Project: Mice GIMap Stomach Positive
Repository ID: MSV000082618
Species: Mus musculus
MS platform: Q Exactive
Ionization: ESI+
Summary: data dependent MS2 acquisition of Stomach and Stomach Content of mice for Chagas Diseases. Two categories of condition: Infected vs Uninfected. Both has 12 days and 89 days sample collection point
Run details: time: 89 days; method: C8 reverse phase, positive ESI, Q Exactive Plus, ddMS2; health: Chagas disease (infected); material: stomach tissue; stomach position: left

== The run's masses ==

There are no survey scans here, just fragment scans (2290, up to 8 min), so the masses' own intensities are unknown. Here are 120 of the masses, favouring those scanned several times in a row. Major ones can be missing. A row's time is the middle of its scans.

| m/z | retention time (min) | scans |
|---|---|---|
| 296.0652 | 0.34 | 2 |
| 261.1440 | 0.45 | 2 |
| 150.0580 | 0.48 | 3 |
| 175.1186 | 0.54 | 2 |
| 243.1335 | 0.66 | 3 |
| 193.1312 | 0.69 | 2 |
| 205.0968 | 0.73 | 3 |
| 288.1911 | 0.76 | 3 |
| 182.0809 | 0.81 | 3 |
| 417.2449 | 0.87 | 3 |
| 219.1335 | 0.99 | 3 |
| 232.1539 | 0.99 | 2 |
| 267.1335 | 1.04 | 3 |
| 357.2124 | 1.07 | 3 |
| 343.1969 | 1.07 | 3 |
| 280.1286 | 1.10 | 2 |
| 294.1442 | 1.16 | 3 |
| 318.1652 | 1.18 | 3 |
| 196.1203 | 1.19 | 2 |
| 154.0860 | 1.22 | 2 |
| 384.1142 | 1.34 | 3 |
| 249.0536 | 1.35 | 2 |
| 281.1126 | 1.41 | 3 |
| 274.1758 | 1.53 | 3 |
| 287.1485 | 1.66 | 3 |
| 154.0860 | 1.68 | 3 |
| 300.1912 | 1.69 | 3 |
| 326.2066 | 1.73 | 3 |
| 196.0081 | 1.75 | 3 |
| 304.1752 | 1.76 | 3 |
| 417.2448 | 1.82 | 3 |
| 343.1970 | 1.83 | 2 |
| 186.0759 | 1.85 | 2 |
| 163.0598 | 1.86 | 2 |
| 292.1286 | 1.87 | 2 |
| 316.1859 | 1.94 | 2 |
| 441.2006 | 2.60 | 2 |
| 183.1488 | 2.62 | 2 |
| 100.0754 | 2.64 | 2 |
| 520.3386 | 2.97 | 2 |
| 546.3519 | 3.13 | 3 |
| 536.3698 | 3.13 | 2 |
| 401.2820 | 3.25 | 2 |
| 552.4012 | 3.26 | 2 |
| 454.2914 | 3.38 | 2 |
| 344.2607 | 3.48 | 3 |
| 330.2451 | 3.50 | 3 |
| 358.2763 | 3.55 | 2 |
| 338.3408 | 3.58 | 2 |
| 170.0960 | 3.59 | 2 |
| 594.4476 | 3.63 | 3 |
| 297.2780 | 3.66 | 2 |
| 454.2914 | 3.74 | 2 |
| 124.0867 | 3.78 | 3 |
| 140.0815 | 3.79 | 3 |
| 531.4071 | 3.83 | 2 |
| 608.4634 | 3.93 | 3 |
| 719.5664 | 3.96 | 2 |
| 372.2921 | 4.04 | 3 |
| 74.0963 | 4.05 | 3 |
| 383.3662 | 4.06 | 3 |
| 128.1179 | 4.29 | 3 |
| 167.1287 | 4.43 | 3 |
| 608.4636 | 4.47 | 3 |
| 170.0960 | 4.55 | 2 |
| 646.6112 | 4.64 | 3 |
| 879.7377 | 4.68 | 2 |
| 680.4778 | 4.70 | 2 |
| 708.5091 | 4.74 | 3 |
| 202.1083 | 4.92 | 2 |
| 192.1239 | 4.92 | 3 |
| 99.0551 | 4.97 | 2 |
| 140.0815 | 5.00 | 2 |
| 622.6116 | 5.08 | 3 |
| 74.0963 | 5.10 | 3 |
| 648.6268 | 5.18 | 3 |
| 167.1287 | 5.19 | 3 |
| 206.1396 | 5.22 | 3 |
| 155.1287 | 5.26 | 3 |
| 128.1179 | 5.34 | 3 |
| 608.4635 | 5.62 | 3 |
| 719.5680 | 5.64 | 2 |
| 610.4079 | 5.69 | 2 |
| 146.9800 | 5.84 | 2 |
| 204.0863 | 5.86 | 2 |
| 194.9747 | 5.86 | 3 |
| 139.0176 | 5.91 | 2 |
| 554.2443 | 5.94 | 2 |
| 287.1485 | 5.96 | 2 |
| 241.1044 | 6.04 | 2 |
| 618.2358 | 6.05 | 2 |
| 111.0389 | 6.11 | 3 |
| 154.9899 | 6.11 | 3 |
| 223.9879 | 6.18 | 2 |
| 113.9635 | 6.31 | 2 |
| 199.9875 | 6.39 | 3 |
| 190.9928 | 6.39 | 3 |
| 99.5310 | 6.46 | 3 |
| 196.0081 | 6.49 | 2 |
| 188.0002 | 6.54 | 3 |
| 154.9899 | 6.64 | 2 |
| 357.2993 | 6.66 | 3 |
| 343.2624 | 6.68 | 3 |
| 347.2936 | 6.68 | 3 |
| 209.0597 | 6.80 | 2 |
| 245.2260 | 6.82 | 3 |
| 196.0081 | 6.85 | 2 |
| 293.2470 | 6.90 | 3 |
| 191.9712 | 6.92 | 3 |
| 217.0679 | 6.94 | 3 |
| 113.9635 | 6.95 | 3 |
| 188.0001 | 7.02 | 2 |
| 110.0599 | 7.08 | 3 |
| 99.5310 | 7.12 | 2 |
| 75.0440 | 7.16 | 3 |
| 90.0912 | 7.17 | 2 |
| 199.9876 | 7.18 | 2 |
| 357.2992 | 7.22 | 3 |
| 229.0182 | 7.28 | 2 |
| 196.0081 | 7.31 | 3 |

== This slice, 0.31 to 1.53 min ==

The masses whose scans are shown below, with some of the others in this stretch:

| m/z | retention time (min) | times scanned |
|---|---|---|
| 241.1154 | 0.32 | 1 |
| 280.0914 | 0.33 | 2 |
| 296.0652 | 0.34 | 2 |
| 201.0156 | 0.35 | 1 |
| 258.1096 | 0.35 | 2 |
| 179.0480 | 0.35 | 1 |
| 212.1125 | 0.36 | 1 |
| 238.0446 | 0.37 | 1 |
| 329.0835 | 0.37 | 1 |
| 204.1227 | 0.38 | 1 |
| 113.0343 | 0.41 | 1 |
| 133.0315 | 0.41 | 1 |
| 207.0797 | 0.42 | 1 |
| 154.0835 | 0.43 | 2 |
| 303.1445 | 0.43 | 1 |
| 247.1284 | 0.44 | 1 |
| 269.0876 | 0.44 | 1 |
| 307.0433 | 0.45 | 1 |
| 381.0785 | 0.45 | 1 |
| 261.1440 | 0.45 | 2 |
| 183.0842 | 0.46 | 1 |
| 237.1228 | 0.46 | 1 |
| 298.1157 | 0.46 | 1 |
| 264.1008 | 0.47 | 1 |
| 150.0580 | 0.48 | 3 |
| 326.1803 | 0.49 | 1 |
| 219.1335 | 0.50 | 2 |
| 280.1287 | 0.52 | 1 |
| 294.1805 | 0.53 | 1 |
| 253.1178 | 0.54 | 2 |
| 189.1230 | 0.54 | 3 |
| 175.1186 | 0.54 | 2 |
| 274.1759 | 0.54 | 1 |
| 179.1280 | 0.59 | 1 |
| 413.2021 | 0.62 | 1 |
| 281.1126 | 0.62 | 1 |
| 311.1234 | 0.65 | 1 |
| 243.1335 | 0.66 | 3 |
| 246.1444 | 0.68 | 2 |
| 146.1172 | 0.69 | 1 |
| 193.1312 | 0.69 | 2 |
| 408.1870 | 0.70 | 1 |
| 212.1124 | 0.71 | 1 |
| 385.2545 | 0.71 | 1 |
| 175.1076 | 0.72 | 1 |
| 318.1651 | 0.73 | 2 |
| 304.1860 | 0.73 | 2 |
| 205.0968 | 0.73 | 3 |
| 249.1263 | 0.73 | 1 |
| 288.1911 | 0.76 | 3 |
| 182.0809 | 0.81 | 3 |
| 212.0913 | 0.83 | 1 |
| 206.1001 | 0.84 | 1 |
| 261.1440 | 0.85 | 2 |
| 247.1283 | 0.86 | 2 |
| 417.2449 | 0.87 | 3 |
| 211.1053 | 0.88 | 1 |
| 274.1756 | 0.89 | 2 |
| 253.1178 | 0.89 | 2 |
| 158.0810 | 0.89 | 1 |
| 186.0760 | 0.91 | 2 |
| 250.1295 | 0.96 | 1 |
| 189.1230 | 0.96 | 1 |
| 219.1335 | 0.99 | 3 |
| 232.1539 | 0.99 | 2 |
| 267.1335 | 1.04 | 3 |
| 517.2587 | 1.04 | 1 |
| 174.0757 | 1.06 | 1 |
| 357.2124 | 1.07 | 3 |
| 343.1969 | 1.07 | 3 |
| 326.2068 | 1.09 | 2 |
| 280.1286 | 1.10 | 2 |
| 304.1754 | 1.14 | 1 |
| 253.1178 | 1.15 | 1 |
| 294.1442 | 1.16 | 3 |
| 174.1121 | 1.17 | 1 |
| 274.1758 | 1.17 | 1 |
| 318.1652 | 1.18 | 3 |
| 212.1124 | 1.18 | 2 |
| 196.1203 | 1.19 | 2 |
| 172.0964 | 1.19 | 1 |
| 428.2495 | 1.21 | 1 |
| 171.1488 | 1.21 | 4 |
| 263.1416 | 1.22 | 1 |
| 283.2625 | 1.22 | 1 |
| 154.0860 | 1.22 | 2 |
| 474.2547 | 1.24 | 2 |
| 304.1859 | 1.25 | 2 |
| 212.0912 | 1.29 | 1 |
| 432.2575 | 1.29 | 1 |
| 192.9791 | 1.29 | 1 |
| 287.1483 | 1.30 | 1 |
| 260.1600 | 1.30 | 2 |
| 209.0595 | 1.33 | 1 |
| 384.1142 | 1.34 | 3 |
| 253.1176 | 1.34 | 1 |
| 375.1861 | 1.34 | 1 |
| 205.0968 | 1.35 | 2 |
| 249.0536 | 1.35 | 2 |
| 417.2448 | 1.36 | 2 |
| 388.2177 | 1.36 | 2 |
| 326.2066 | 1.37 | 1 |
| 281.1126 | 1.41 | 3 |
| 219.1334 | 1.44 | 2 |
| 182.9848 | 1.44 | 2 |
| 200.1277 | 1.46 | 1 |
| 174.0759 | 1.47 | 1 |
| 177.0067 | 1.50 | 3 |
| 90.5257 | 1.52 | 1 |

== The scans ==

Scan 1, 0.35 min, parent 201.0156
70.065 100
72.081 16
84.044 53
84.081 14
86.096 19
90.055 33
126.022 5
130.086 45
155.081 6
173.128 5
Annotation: Low-mass fragments fit 84.044 C4H6NO+.

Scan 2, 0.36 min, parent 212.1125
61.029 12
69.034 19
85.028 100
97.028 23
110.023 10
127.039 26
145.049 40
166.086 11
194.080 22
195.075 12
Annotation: Likely Methyl beta-galactoside, COC1OC(CO)C(O)C(O)C1O or a close isomer (C7H14O6, [M+NH4]+).
Annotated peaks:
61.029 C2H5O2+ (loss of C5H13NO4)
69.034 C4H5O+
85.028 C4H5O2+
97.028 C5H5O2+
127.039 C6H7O3+
145.049 C6H9O4+

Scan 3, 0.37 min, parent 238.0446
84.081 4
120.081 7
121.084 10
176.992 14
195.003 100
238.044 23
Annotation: [M+Na]+ of C5H14NO6P; best candidate, uncertain: glycerol-3-phosphoethanolamine, NCCOP(=O)(O)OCC(O)CO.
Annotated peaks:
84.081 C5H10N+
176.992 C3H7NaO5P+ (loss of C2H7NO)
195.003 C3H9NaO6P+ (loss of C2H5N)
238.044 C5H14NNaO6P+ precursor
Ranked candidates for C5H14NO6P [M+Na]+:
glycerol-3-phosphoethanolamine, NCCOP(=O)(O)OCC(O)CO 0.59
not listed 0.41

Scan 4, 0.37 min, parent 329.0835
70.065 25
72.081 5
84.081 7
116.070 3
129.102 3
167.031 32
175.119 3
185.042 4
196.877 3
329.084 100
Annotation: Mass differences fit C6H10O5 to 167.031. Low-mass fragments fit 116.070 C5H10NO2+, 84.081 C5H10N+, 72.081 C4H10N+, 70.065 C4H8N+.

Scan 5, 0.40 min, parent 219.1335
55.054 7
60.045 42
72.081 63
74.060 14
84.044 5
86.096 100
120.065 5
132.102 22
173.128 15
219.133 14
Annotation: Ion C9H19N2O4+, likely [M+H]+ of C9H18N2O4; structure open. Class: Carboxylic acids and derivatives.
Annotated peaks:
55.054 C4H7+ (loss of C5H12N2O4)
60.045 C2H6NO+ (loss of C7H13NO3)
72.081 C4H10N+ (loss of C5H9NO4)
74.060 C3H8NO+ (loss of C6H11NO3)
84.044 C4H6NO+ (loss of C5H13NO3)
86.096 C5H12N+ (loss of C4H7NO4)
120.065 C4H10NO3+ (loss of C5H9NO)
132.102 C6H14NO2+ (loss of C3H5NO2)
173.128 C8H17N2O2+ (loss of CH2O2)
219.133 C9H19N2O4+ precursor

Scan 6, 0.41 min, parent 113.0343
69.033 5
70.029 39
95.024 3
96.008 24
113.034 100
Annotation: [M+H]+ of C4H4N2O2; a weak lead is Uracil, O=c1cc[nH]c(=O)[nH]1 or something close to it.
Annotated peaks:
70.029 C3H4NO+ (loss of HNCO)
95.024 C4H3N2O+ (loss of H2O)
96.008 C4H2NO2+ (loss of NH3)
113.034 C4H5N2O2+ precursor
Ranked candidates for C4H4N2O2 [M+H]+:
Uracil, O=c1cc[nH]c(=O)[nH]1 0.40
not listed 0.60

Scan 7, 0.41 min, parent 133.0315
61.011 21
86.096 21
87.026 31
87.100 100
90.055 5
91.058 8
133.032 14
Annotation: Mass differences fit CH2O2 to 87.026.

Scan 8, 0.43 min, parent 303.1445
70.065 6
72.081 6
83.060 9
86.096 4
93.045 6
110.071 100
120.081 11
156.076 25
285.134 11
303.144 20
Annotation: [M+H]+ of C15H18N4O3; a weak lead is Histidinyl-Phenylalanine, NC(Cc1cnc[nH]1)C(=O)NC(Cc1ccccc1)C(=O)O or something close to it. Class: Carboxylic acids and derivatives.
Annotated peaks:
70.065 C4H8N+
72.081 C4H10N+
83.060 C4H7N2+
86.096 C5H12N+
93.045 C5H5N2+
110.071 C5H8N3+ (loss of C10H11NO3)
120.081 C8H10N+ (loss of C7H9N3O3)
156.076 C6H10N3O2+ (loss of C9H9NO)
285.134 C15H17N4O2+ (loss of H2O)
303.144 C15H19N4O3+ precursor
Ranked candidates for C15H18N4O3 [M+H]+:
Histidinyl-Phenylalanine, NC(Cc1cnc[nH]1)C(=O)NC(Cc1ccccc1)C(=O)O 0.34
Phe-his, NC(Cc1ccccc1)C(=O)NC(Cc1cnc[nH]1)C(=O)O 0.05
not listed 0.61

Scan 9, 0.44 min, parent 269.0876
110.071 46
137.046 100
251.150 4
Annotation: [M+H]+ of C10H12N4O5, probably Inosine, O=c1nc[nH]c2c1ncn2C1OC(CO)C(O)C1O. Class: Purine nucleosides.
Annotated peaks:
110.071 C5H8N3+ (loss of C5H5NO5)
137.046 C5H5N4O+ (loss of C5H8O4)
Ranked candidates for C10H12N4O5 [M+H]+:
Inosine, O=c1nc[nH]c2c1ncn2C1OC(CO)C(O)C1O 0.82
not listed 0.18

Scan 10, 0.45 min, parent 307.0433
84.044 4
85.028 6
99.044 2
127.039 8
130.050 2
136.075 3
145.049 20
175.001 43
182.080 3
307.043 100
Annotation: Comes out with scan 9, and the two masses fit one molecule, C10H12N4O5, as [M+H]+ there and [M+K]+ here. [M+K]+ of C10H12N4O5, probably Inosine, O=c1nc[nH]c2c1ncn2C1OC(CO)C(O)C1O. Class: Purine nucleosides. This ion alone may not settle the call.
Annotated peaks:
84.044 C4H6NO+
85.028 C4H5O2+
99.044 C5H7O2+
130.050 C5H8NO3+ (loss of C5H4KN3O2)
136.075 C8H10NO+ (loss of C2H2KN3O4)
175.001 C5H4KN4O+ (loss of C5H8O4)
182.080 C9H12NO3+ (loss of CKN3O2)
307.043 C10H12KN4O5+ precursor

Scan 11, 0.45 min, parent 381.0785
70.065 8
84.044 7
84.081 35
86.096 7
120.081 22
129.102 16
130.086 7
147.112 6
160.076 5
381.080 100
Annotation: Low-mass fragments fit 147.112 C6H15N2O2+, 130.086 C6H12NO2+, 129.102 C6H13N2O+, 120.081 C8H10N+, 86.096 C5H12N+, 84.081 C5H10N+, 84.044 C4H6NO+, 70.065 C4H8N+.

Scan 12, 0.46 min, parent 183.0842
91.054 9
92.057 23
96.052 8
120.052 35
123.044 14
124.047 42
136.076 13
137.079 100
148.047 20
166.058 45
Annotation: Ion formula C9H12NO3+; adduct and structure open. What was isolated is the M+1 isotope of that ion.

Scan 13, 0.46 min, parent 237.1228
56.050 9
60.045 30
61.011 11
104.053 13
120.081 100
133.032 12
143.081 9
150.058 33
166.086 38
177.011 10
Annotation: Ion C12H17N2O3+, likely [M+H]+ of C12H16N2O3; structure open. Class: Carboxylic acids and derivatives.
Annotated peaks:
56.050 C3H6N+ (loss of C9H11NO3)
60.045 C2H6NO+ (loss of C10H11NO2)
120.081 C8H10N+ (loss of C4H7NO3)
143.081 C6H11N2O2+ (loss of C6H6O)
166.086 C9H12NO2+ (loss of C3H5NO)
Ranked candidates for C12H16N2O3 [M+H]+:
Ala-phe, CC(N)C(=O)NC(Cc1ccccc1)C(=O)O 0.27
beta-Ala-Phe, NCCC(=O)NC(Cc1ccccc1)C(=O)O 0.04
not listed 0.69

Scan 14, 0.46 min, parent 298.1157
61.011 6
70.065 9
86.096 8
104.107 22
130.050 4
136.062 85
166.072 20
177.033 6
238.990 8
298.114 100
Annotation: Low-mass fragments fit 166.072 C6H8N5O+, 136.062 C5H6N5+, 104.107 C5H14NO+, 86.096 C5H12N+, 70.065 C4H8N+.

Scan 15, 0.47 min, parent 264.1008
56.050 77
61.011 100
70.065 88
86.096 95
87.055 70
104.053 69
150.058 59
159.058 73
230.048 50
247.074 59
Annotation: Ion C9H18N3O4S+, likely [M+H]+ of C9H17N3O4S; structure open. Class: Carboxylic acids and derivatives.
Annotated peaks:
56.050 C3H6N+
61.011 C2H5S+
70.065 C4H8N+ (loss of C5H10N2O4S)
86.096 C5H12N+ (loss of C4H6N2O4S)
87.055 C3H7N2O+ (loss of C6H11NO3S)
104.053 C4H10NS+ (loss of C5H8N2O4)
150.058 C5H12NO2S+ (loss of C4H6N2O2)
159.058 C6H11N2OS+ (loss of C3H7NO3)
247.074 C9H15N2O4S+ (loss of NH3)
Ranked candidates for C9H17N3O4S [M+H]+:
Asn-Met, CSCCC(NC(=O)C(N)CC(N)=O)C(=O)O 0.47
not listed 0.53

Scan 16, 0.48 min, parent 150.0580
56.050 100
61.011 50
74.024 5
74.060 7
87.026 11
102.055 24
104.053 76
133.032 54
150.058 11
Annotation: Methionine, C5H11NO2S, [M+H]+, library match (level 2). SMILES CSCCC(N)C(=O)O. Compound class: Organic acids and derivatives > Carboxylic acids and derivatives.
Annotated peaks:
56.050 C3H6N+ (loss of C2H6O2S)
61.011 C2H5S+ (loss of C3H7NO2)
74.024 C2H4NO2+ (loss of C3H8S)
74.060 C3H8NO+ (loss of C2H4OS)
87.026 C4H7S+ (loss of CH5NO2)
102.055 C4H8NO2+ (loss of CH4S)
104.053 C4H10NS+ (loss of CH2O2)
133.032 C5H9O2S+ (loss of NH3)
150.058 C5H12NO2S+ precursor

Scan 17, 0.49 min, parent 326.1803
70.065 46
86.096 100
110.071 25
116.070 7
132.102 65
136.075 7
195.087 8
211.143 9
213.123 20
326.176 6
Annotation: Tentative composition C14H24N5O4+. A better scan would help confirm this.
Annotated peaks:
70.065 C4H8N+
86.096 C5H12N+
110.071 C5H8N3+
116.070 C5H10NO2+
132.102 C6H14NO2+ (loss of C8H10N4O2)
136.075 C8H10NO+ (loss of C6H14N4O3)
195.087 C8H11N4O2+ (loss of C6H13NO2)
211.143 C11H19N2O2+ (loss of C3H5N3O2)
213.123 C10H17N2O3+ (loss of C4H7N3O)

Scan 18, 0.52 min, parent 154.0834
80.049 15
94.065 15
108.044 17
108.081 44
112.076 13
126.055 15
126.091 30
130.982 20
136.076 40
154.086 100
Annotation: Low-mass fragments fit 112.076 C6H10NO+, 108.044 C6H6NO+, 80.049 C5H6N+.

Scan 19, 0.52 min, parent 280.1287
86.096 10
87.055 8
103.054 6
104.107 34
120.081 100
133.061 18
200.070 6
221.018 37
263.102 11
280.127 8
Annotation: [M+H]+ of C13H17N3O4; a weak lead is asparaginyl-phenylalanine, NC(=O)CC(N)C(=O)NC(Cc1ccccc1)C(=O)O or something close to it. Class: Carboxylic acids and derivatives.
Annotated peaks:
86.096 C5H12N+ (loss of C8H6N2O4)
87.055 C3H7N2O+ (loss of C10H11NO3)
103.054 C8H7+ (loss of C5H11N3O4)
104.107 C5H14NO+ (loss of C8H4N2O3)
120.081 C8H10N+ (loss of C5H8N2O4)
133.061 C4H9N2O3+ (loss of C9H9NO)
200.070 C12H10NO2+
263.102 C13H15N2O4+ (loss of NH3)
280.127 C13H18N3O4+ precursor

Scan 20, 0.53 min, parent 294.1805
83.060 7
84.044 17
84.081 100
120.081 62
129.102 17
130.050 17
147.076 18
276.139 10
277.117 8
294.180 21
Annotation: Ion formula C15H24N3O3+; adduct and structure open.
Annotated peaks:
83.060 C4H7N2+
84.044 C4H6NO+
84.081 C5H10N+
120.081 C8H10N+ (loss of C7H14N2O3)
129.102 C6H13N2O+ (loss of C9H11NO2)
130.050 C5H8NO3+ (loss of C10H16N2)
147.076 C5H11N2O3+ (loss of C10H13N)
294.180 C15H24N3O3+ precursor

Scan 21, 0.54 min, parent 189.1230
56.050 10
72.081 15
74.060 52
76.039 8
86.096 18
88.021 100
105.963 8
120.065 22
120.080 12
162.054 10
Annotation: Ion C8H17N2O3+, likely [M+H]+ of C8H16N2O3; structure open. Class: Carboxylic acids and derivatives.
Annotated peaks:
56.050 C3H6N+ (loss of C5H11NO3)
72.081 C4H10N+ (loss of C4H7NO3)
74.060 C3H8NO+ (loss of C5H9NO2)
76.039 C2H6NO2+ (loss of C6H11NO)
86.096 C5H12N+ (loss of C3H5NO3)
120.065 C4H10NO3+ (loss of C4H7N)

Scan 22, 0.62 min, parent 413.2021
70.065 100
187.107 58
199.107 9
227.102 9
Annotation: Ion C18H29N4O7+, likely [M+H]+ of C18H28N4O7; structure open.
Annotated peaks:
70.065 C4H8N+
187.107 C8H15N2O3+
199.107 C9H15N2O3+
227.102 C10H15N2O4+ (loss of C8H14N2O3)
Ranked candidates for C18H28N4O7 [M+H]+:
CC(NC(=O)C1CCCN1C(=O)C(CCC(=O)O)NC(=O)C1CCCN1)C(=O)O (in silico) 0.20
not listed 0.80

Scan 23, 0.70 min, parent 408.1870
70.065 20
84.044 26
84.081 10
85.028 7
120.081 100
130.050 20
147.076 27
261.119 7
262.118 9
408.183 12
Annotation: Likely Phe-Asn-Gln, NC(=O)CCC(NC(=O)C(CC(N)=O)NC(=O)C(N)Cc1ccccc1)C(=O)O or a close isomer (C18H25N5O6, [M+H]+).
Annotated peaks:
70.065 C4H8N+
84.044 C4H6NO+
84.081 C5H10N+
85.028 C4H5O2+
120.081 C8H10N+
130.050 C5H8NO3+
147.076 C5H11N2O3+
261.119 C9H17N4O5+ (loss of C9H9NO)
262.118 C13H16N3O3+ (loss of C5H10N2O3)
408.183 C18H26N5O6+ precursor

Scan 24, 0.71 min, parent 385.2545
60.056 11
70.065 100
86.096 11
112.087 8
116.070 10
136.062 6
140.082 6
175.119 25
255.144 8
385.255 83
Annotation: Ion C17H33N6O4+, likely [M+H]+ of C17H32N6O4; structure open. Class: Polypeptides.
Annotated peaks:
70.065 C4H8N+
86.096 C5H12N+
112.087 C5H10N3+
116.070 C5H10NO2+
136.062 C5H6N5+
140.082 C6H10N3O+
175.119 C6H15N4O2+
255.144 C11H19N4O3+ (loss of C6H14N2O)
385.255 C17H33N6O4+ precursor
Ranked candidates for C17H32N6O4 [M+H]+:
leucylprolylarginine, CC(C)CC(N)C(=O)N1CCCC1C(=O)NC(CCCN=C(N)N)C(=O)O 0.18
Ile-Pro-Arg, CCC(C)C(N)C(=O)N1CCCC1C(=O)NC(CCCN=C(N)N)C(=O)O 0.12
not listed 0.70

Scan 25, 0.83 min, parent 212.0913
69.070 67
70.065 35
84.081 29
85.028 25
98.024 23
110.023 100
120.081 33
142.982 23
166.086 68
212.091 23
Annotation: Ion formula C10H14NO4+; adduct and structure open.
Annotated peaks:
69.070 C5H9+ (loss of C5H5NO4)
70.065 C4H8N+ (loss of C6H6O4)
84.081 C5H10N+ (loss of C5H4O4)
85.028 C4H5O2+ (loss of C6H9NO2)
98.024 C4H4NO2+ (loss of C6H10O2)
110.023 C5H4NO2+ (loss of C5H10O2)
120.081 C8H10N+ (loss of C2H4O4)
166.086 C9H12NO2+ (loss of CH2O2)
212.091 C10H14NO4+ precursor

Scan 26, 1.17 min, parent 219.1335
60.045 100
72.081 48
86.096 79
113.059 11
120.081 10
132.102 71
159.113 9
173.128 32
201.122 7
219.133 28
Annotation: Ion C9H19N2O4+, likely [M+H]+ of C9H18N2O4; structure open. Class: Carboxylic acids and derivatives.
Annotated peaks:
60.045 C2H6NO+ (loss of C7H13NO3)
72.081 C4H10N+ (loss of C5H9NO4)
86.096 C5H12N+ (loss of C4H7NO4)
113.059 C6H9O2+ (loss of C3H10N2O2)
120.081 C8H10N+
132.102 C6H14NO2+ (loss of C3H5NO2)
159.113 C7H15N2O2+ (loss of C2H4O2)
173.128 C8H17N2O2+ (loss of CH2O2)
219.133 C9H19N2O4+ precursor

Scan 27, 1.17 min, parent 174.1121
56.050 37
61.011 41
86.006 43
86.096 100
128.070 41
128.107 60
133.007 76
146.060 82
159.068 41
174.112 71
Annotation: Ion C8H16NO3+, likely [M+H]+ of C8H15NO3; structure open.

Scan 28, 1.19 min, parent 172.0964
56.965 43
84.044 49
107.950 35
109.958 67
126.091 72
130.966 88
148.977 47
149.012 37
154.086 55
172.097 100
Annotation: Ion C8H14NO3+, likely [M+H]+ of C8H13NO3; structure open.
Annotated peaks:
84.044 C4H6NO+ (loss of C4H8O2)
126.091 C7H12NO+ (loss of CH2O2)
154.086 C8H12NO2+ (loss of H2O)
172.097 C8H14NO3+ precursor

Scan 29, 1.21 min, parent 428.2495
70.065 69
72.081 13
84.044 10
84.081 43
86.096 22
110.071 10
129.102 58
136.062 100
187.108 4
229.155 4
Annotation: Tentative composition C19H34N5O6+. This ion alone may not settle the call.
Annotated peaks:
70.065 C4H8N+
72.081 C4H10N+
84.044 C4H6NO+
84.081 C5H10N+
86.096 C5H12N+
110.071 C5H8N3+
129.102 C6H13N2O+
136.062 C5H6N5+
187.108 C8H15N2O3+
229.155 C11H21N2O3+ (loss of C8H13N3O3)

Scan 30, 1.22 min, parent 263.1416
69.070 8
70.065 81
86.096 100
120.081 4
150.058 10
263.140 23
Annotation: Ion C11H23N2O3S+, likely [M+H]+ of C11H22N2O3S; structure open. Class: Carboxylic acids and derivatives.
Annotated peaks:
69.070 C5H9+ (loss of C6H14N2O3S)
70.065 C4H8N+ (loss of C7H15NO3S)
86.096 C5H12N+ (loss of C6H11NO3S)
120.081 C8H10N+
150.058 C5H12NO2S+ (loss of C6H11NO)
263.140 C11H23N2O3S+ precursor
Ranked candidates for C11H22N2O3S [M+H]+:
Leu-met, CSCCC(NC(=O)C(N)CC(C)C)C(=O)O 0.17
H-Ile-Met-OH, CCC(C)C(N)C(=O)NC(CCSC)C(=O)O 0.07
not listed 0.76

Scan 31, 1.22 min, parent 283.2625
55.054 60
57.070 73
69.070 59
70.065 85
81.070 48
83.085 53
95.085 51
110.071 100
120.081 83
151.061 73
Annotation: Low-mass fragments fit 95.085 C7H11+, 83.085 C6H11+, 81.070 C6H9+, 70.065 C4H8N+, 69.070 C5H9+, 57.070 C4H9+, 55.054 C4H7+.

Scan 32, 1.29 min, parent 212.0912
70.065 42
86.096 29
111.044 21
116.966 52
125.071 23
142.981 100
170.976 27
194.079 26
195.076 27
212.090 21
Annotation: Tentative composition C10H14NO4+. A better scan would help confirm this.

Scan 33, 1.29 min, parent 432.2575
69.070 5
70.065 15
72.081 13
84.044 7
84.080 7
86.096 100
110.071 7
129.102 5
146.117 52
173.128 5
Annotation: Low-mass fragments fit 146.117 C7H16NO2+, 110.071 C5H8N3+, 86.096 C5H12N+, 84.080 C5H10N+, 84.044 C4H6NO+, 72.081 C4H10N+, 70.065 C4H8N+.

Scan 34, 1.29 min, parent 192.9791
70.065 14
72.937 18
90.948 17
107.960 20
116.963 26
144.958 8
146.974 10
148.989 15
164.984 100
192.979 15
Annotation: Probably not a sample metabolite as such: iron adduct ion, FeC4H9O5+.

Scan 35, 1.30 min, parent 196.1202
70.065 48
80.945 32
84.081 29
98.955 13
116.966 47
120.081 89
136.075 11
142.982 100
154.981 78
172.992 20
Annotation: Low-mass fragments fit 136.075 C8H10NO+, 120.081 C8H10N+.

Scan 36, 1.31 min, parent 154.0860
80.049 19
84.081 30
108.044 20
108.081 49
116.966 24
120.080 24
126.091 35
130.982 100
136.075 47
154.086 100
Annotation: Comes out with scan 28, and together they fit one molecule, C8H13NO3, as [M+H]+ there and [M+H-H2O]+ here. The ion is then C8H12NO2+.
Annotated peaks:
80.049 C5H6N+ (loss of C3H6O2)
84.081 C5H10N+ (loss of C3H2O2)
108.044 C6H6NO+ (loss of C2H6O)
108.081 C7H10N+ (loss of CH2O2)
126.091 C7H12NO+ (loss of CO)
136.075 C8H10NO+ (loss of H2O)
154.086 C8H12NO2+ precursor
Ranked candidates for C8H13NO3 [M+H-H2O]+:
4-oxo-4-pyrrolidin-2-ylbutanoic acid, O=C(O)CCC(=O)C1CCCN1 0.10
not listed 0.90

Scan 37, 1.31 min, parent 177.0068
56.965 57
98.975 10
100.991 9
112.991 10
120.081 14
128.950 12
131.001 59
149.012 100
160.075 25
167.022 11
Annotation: Probably not a sample metabolite as such: calcium adduct ion, CaC4H9O5+.

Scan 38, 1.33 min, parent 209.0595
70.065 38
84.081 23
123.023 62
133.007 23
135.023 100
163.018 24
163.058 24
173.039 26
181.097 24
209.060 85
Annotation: Mass differences fit 2 H2O to 173.039, C2H6O to 163.018. Low-mass fragments fit 84.081 C5H10N+, 70.065 C4H8N+.

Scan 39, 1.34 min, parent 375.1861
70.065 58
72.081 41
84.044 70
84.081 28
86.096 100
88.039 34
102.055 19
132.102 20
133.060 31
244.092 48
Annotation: [M+H]+ of C15H26N4O7; a weak lead is Asn-Glu-Ile, CCC(C)C(NC(=O)C(CCC(=O)O)NC(=O)C(N)CC(N)=O)C(=O)O or something close to it.
Annotated peaks:
70.065 C4H8N+
72.081 C4H10N+
84.044 C4H6NO+
84.081 C5H10N+
86.096 C5H12N+
88.039 C3H6NO2+
102.055 C4H8NO2+
132.102 C6H14NO2+
133.060 C4H9N2O3+
244.092 C9H14N3O5+ (loss of C6H13NO2)
Ranked candidates for C15H26N4O7 [M+H]+:
Asn-Glu-Ile, CCC(C)C(NC(=O)C(CCC(=O)O)NC(=O)C(N)CC(N)=O)C(=O)O 0.34
Asn-Glu-Leu, CC(C)CC(NC(=O)C(CCC(=O)O)NC(=O)C(N)CC(N)=O)C(=O)O 0.03
not listed 0.63

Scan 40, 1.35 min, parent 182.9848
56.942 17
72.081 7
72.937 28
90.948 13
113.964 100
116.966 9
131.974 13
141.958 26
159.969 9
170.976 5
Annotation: Likely inorganic or metal-containing ion.

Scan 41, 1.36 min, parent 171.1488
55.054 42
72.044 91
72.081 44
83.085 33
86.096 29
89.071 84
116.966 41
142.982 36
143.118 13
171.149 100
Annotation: Ion C9H19N2O+, likely [M+H]+ of C9H18N2O; structure open.
Annotated peaks:
55.054 C4H7+ (loss of C5H12N2O)
72.044 C3H6NO+ (loss of C6H13N)
72.081 C4H10N+ (loss of C5H9NO)
83.085 C6H11+ (loss of C3H8N2O)
86.096 C5H12N+ (loss of C4H7NO)
89.071 C3H9N2O+ (loss of C6H10)
143.118 C7H15N2O+ (loss of C2H4)
171.149 C9H19N2O+ precursor
Ranked candidates for C9H18N2O [M+H]+:
3-Cyclohexyl-1,1-dimethylurea, CN(C)C(=O)NC1CCCCC1 0.34
not listed 0.66

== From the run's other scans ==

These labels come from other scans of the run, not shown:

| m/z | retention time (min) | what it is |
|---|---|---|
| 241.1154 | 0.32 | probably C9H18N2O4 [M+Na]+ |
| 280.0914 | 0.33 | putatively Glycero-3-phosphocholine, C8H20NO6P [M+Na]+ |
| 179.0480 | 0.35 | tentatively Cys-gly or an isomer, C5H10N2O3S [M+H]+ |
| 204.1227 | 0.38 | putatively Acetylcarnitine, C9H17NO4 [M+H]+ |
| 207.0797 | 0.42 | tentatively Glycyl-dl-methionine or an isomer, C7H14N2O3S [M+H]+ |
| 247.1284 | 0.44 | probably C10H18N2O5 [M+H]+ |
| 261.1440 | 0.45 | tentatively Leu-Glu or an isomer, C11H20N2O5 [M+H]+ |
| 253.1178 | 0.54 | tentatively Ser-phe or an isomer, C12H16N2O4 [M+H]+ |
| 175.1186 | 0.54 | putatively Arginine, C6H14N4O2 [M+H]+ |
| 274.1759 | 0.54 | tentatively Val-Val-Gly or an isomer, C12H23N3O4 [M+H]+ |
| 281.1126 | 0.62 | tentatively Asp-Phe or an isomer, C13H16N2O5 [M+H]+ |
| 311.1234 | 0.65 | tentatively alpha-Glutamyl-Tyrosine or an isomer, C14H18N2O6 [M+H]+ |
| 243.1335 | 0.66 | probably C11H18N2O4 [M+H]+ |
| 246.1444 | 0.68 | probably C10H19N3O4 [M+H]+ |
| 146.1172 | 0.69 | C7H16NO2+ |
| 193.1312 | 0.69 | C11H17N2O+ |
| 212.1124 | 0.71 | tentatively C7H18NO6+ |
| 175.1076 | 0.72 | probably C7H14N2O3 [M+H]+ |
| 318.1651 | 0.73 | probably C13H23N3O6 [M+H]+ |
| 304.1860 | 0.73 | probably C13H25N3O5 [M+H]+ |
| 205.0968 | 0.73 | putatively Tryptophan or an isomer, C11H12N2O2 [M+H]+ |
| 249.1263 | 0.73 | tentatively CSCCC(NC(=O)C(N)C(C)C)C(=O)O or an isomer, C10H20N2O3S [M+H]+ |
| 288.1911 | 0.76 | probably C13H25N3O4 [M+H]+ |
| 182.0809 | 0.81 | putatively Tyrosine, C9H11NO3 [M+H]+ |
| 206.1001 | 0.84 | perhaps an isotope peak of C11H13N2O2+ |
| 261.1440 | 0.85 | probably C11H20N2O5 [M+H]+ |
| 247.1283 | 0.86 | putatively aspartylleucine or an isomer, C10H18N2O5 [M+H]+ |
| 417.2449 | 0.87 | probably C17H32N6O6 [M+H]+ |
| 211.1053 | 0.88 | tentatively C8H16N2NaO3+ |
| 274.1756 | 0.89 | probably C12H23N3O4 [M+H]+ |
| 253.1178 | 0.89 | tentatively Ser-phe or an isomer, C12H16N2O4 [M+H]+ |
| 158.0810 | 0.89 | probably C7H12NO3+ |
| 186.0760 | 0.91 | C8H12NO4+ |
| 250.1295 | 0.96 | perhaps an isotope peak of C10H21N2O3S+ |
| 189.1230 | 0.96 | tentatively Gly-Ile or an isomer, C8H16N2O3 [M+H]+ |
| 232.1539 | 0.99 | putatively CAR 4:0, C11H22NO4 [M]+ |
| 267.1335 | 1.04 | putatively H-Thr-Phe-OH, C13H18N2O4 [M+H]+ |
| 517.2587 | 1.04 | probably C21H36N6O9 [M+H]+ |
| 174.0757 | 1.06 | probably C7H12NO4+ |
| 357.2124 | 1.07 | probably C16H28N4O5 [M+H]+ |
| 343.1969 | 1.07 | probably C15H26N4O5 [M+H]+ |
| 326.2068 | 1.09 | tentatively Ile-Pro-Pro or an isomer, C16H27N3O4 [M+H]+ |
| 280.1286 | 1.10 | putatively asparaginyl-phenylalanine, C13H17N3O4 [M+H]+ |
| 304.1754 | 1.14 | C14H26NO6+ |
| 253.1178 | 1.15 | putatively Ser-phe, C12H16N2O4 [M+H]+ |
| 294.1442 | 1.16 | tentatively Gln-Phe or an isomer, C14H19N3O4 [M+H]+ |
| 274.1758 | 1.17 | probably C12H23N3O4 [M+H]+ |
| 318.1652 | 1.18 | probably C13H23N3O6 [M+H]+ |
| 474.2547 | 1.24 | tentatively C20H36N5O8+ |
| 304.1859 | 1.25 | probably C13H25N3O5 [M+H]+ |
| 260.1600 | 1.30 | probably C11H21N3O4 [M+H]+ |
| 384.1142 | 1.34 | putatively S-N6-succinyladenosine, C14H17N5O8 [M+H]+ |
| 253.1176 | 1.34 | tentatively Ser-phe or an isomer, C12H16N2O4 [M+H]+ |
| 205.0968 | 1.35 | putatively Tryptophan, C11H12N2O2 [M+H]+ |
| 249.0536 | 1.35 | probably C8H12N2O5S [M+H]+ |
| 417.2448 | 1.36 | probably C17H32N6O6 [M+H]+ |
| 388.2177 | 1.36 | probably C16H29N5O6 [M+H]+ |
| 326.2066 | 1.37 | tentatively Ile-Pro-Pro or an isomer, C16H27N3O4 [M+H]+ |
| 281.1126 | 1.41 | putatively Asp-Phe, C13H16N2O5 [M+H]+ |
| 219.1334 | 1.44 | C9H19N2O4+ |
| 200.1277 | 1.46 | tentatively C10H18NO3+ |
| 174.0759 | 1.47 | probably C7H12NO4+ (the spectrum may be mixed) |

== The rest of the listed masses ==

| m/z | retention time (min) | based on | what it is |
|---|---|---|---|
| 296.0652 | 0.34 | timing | probably [M+K]+ of the molecule that gives 280.0914 (putatively Glycero-3-phosphocholine) |
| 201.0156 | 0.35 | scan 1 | unknown |
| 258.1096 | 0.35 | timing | probably [M+H]+ of the molecule that gives 280.0914 (putatively Glycero-3-phosphocholine) |
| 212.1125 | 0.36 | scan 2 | likely Methyl beta-galactoside or an isomer, C7H14O6 [M+NH4]+ |
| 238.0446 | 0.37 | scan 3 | tentatively glycerol-3-phosphoethanolamine, C5H14NO6P [M+Na]+ |
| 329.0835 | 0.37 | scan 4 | unknown |
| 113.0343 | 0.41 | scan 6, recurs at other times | tentatively Uracil or an isomer, C4H4N2O2 [M+H]+ (perhaps background, or a peak's tail) |
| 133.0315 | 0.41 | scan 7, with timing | probably [M+H-NH3]+ of the molecule that gives 150.0580 (putatively Methionine) |
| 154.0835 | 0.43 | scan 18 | unknown |
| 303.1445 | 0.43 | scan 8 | tentatively Histidinyl-Phenylalanine or an isomer, C15H18N4O3 [M+H]+ |
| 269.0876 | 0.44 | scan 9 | likely Inosine, C10H12N4O5 [M+H]+ |
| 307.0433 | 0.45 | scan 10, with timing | probably [M+K]+ of the molecule that gives 269.0876 (likely Inosine) |
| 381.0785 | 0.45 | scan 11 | unknown |
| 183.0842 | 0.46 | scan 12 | perhaps an isotope peak of C9H12NO3+ |
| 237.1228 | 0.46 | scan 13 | probably C12H16N2O3 [M+H]+ |
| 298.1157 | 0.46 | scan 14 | unknown |
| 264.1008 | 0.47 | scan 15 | probably C9H17N3O4S [M+H]+ |
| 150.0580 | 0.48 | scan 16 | putatively Methionine, C5H11NO2S [M+H]+ |
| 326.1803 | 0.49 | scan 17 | tentatively C14H24N5O4+ |
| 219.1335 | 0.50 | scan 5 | probably C9H18N2O4 [M+H]+ |
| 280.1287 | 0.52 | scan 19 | tentatively asparaginyl-phenylalanine or an isomer, C13H17N3O4 [M+H]+ |
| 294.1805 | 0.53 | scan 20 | C15H24N3O3+ |
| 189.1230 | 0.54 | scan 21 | probably C8H16N2O3 [M+H]+ |
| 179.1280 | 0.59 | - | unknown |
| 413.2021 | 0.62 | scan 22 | probably C18H28N4O7 [M+H]+ |
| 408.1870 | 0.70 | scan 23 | likely Phe-Asn-Gln or an isomer, C18H25N5O6 [M+H]+ |
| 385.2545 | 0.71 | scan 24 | probably C17H32N6O4 [M+H]+ |
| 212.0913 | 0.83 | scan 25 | C10H14NO4+ |
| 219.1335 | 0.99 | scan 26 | probably C9H18N2O4 [M+H]+ |
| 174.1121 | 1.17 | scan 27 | probably C8H15NO3 [M+H]+ |
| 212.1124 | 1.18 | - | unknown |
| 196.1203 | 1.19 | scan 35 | unknown |
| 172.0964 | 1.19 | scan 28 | probably C8H13NO3 [M+H]+ |
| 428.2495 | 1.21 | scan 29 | tentatively C19H34N5O6+ |
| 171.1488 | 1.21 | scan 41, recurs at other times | probably C9H18N2O [M+H]+ (perhaps background, or a peak's tail) |
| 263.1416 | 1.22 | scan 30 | probably C11H22N2O3S [M+H]+ |
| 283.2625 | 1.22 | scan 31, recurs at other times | unknown (perhaps background, or a peak's tail) |
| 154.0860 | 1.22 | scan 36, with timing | probably [M+H-H2O]+ of the molecule that gives 172.0964 (C8H13NO3) |
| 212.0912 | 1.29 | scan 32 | tentatively C10H14NO4+ |
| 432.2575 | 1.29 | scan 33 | unknown |
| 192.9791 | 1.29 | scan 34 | probably an iron adduct ion |
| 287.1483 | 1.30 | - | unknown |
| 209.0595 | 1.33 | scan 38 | unknown |
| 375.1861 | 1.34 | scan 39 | tentatively Asn-Glu-Ile or an isomer, C15H26N4O7 [M+H]+ |
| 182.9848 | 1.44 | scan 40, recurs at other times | probably an inorganic or metal-containing ion (perhaps background, or a peak's tail) |
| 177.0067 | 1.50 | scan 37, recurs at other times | probably a calcium adduct ion (perhaps background, or a peak's tail) |
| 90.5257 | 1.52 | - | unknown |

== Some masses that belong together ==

- At 0.33 min, 3 masses probably come from one molecule, putatively Glycero-3-phosphocholine (C8H20NO6P): 280.0914 [M+Na]+, 258.1096 [M+H]+ and 296.0652 [M+K]+.
- At 0.44 min, 2 masses probably come from one molecule, likely Inosine (C10H12N4O5): 269.0876 [M+H]+ and 307.0433 [M+K]+.
- At 0.48 min, 2 masses probably come from one molecule, putatively Methionine (C5H11NO2S): 150.0580 [M+H]+ and 133.0315 [M+H-NH3]+.
- At 1.19 min, 2 masses probably come from one molecule, C8H13NO3: 172.0964 [M+H]+ and 154.0860 [M+H-H2O]+.